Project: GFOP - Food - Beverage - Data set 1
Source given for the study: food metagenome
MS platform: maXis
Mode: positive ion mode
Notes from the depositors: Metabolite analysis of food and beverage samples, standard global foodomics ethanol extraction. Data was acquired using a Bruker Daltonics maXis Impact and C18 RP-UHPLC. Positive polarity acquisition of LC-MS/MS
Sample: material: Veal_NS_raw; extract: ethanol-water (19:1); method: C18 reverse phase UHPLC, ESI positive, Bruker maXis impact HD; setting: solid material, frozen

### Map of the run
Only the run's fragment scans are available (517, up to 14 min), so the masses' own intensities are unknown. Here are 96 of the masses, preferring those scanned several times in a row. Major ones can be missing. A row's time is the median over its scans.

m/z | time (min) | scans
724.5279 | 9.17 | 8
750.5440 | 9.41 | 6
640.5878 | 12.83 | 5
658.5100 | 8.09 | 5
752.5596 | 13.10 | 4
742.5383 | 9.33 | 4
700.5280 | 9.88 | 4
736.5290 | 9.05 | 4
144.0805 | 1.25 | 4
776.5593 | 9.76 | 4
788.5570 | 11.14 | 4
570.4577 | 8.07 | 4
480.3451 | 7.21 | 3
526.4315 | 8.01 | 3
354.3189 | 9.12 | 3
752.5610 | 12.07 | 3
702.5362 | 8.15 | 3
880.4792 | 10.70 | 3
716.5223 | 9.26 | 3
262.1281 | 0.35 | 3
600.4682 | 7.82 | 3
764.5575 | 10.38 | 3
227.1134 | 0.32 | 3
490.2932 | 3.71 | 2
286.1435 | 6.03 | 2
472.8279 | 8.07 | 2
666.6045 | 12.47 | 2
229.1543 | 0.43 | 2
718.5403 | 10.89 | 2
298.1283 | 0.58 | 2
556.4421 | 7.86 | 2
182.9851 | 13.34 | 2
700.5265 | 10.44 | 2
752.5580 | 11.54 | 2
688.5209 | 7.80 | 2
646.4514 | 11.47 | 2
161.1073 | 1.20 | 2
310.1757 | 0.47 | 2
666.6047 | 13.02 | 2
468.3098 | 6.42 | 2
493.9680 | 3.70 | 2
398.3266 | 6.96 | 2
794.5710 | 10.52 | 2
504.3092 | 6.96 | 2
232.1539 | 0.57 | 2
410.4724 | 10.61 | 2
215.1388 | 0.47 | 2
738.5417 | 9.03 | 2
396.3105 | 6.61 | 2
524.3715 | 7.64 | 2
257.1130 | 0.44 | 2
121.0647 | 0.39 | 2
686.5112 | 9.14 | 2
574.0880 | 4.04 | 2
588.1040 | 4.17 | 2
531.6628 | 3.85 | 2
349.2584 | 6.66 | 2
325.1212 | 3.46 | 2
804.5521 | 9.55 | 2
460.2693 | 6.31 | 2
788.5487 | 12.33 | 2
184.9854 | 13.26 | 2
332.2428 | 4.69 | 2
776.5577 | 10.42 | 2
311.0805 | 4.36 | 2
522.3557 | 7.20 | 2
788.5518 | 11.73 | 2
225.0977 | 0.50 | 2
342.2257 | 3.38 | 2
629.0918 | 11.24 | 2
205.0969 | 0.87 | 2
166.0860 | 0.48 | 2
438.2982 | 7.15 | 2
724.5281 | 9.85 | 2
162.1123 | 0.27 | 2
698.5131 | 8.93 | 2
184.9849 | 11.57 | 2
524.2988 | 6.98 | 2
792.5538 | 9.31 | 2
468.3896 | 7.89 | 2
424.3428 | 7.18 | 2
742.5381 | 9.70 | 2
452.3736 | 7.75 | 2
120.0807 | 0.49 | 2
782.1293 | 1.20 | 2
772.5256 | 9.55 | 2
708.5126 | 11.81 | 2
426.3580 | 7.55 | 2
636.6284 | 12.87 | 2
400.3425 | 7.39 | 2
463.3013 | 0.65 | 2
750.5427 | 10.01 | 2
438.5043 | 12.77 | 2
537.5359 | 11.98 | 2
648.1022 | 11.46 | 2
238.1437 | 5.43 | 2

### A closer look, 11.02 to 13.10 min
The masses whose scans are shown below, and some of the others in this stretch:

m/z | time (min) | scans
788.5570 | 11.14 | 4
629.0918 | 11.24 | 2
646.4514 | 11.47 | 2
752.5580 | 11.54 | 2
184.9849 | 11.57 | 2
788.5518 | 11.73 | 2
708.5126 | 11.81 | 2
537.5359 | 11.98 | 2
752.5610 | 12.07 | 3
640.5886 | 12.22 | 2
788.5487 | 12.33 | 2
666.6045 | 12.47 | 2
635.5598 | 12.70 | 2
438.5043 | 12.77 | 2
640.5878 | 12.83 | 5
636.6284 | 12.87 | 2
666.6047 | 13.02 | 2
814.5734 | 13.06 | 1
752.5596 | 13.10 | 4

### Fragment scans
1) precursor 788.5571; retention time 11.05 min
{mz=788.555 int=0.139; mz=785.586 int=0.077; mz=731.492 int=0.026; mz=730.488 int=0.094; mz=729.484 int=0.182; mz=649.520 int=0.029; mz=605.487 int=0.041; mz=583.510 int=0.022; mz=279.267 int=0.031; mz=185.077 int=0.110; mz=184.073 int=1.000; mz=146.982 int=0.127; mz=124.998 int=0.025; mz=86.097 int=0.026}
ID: Tentative composition C44H80NNaO7P+. Likely class: Glycerophospholipids.
Fragment ions: 788.555 C44H80NNaO7P+ (precursor); 729.484 C41H71NaO7P+ loss of C3H9N; 146.982 C2H5NaO4P+

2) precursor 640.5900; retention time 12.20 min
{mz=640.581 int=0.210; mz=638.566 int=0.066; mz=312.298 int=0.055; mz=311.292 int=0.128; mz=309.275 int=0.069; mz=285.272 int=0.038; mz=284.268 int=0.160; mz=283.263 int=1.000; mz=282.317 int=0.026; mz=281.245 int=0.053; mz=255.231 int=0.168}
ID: Tentative composition C39H78NO5+.
Fragment ions: 640.581 C39H78NO5+ (precursor); 283.263 C18H35O2+; 255.231 C16H31O2+

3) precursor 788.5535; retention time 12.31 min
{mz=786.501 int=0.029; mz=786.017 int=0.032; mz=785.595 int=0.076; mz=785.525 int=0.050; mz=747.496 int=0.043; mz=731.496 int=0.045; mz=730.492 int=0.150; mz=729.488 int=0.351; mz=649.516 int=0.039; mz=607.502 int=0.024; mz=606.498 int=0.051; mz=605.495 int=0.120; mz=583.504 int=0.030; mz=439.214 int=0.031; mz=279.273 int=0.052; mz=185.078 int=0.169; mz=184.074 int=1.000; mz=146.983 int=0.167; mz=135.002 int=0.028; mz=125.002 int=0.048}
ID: Tentative composition C44H80NNaO7P+. Likely class: Glycerophospholipids.
Fragment ions: 605.495 C41H65O3+; 146.983 C2H5NaO4P+

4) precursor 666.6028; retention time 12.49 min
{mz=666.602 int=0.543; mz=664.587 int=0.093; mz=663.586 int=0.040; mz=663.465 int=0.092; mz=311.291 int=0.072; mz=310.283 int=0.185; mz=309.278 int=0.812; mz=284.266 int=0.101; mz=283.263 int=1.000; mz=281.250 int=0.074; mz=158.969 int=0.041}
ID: Likely formula C41H80NO5 ([M]+, ion C41H80NO5+).
Structure candidates for C41H80NO5 [M]+, most likely first: CCCCCCCCC=CCCCCCCCC(=O)OCC[N+](C)(CCO)CCOC(=O)CCCCCCCCCCCCCCC (in silico), p=0.20; other, p=0.80
Fragment ions: 666.602 C41H80NO5+ (precursor); 309.278 C20H37O2+; 283.263 C18H35O2+

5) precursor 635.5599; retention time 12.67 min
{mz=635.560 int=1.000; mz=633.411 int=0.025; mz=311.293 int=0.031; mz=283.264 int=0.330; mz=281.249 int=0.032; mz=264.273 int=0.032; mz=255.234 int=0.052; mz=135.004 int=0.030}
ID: Tentative formulas, best first: C40H75O5+ 0.35. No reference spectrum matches.

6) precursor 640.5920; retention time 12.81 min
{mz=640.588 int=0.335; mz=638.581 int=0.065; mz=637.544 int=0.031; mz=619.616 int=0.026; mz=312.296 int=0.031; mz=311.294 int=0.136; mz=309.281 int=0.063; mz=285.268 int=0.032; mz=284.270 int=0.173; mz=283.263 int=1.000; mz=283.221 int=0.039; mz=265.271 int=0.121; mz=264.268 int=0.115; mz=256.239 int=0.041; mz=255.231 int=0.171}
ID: Tentative composition C39H78NO5+.
Fragment ions: 640.588 C39H78NO5+ (precursor); 311.294 C20H39O2+; 283.263 C18H35O2+; 264.268 C18H34N+; 255.231 C16H31O2+

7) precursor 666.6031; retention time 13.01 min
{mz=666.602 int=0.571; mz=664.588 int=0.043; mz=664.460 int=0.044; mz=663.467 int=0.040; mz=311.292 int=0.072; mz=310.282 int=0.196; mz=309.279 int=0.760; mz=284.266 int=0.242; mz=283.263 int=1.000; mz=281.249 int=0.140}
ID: Likely formula C41H80NO5 ([M]+, ion C41H80NO5+).
Structure candidates for C41H80NO5 [M]+, most likely first: CCCCCCCCC=CCCCCCCCC(=O)OCC[N+](C)(CCO)CCOC(=O)CCCCCCCCCCCCCCC (in silico), p=0.20; other, p=0.80
Fragment ions: 666.602 C41H80NO5+ (precursor); 309.279 C20H37O2+; 283.263 C18H35O2+; 281.249 C18H33O2+

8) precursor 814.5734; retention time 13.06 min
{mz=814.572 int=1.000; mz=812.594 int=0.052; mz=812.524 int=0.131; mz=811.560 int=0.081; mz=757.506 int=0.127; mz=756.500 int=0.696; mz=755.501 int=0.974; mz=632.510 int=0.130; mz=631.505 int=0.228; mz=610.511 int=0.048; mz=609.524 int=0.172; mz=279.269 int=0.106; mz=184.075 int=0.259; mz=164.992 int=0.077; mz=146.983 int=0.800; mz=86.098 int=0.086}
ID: Tentative composition C46H82NNaO7P+. Likely class: Glycerophospholipids.
Fragment ions: 814.572 C46H82NNaO7P+ (precursor); 755.501 C43H73NaO7P+ loss of C3H9N; 279.269 C19H35O+; 164.992 C2H7NaO5P+; 146.983 C2H5NaO4P+

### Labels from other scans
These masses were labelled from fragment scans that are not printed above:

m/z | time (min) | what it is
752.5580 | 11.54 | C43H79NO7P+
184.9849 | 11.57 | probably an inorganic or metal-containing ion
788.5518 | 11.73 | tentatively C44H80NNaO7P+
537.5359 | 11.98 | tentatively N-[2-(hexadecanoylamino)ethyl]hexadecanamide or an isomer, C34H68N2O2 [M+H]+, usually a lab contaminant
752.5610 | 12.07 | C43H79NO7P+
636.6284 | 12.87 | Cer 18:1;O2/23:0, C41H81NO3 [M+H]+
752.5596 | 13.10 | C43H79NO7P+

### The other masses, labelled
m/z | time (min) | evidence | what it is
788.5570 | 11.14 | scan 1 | tentatively C44H80NNaO7P+
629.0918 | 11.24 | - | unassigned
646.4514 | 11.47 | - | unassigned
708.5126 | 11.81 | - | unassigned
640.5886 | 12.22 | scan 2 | tentatively C39H78NO5+
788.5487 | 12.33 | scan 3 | tentatively C44H80NNaO7P+
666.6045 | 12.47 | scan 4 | probably C41H80NO5 [M]+
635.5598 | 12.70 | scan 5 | unassigned
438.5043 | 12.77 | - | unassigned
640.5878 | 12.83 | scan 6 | tentatively C39H78NO5+
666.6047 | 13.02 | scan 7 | probably C41H80NO5 [M]+
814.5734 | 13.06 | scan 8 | tentatively C46H82NNaO7P+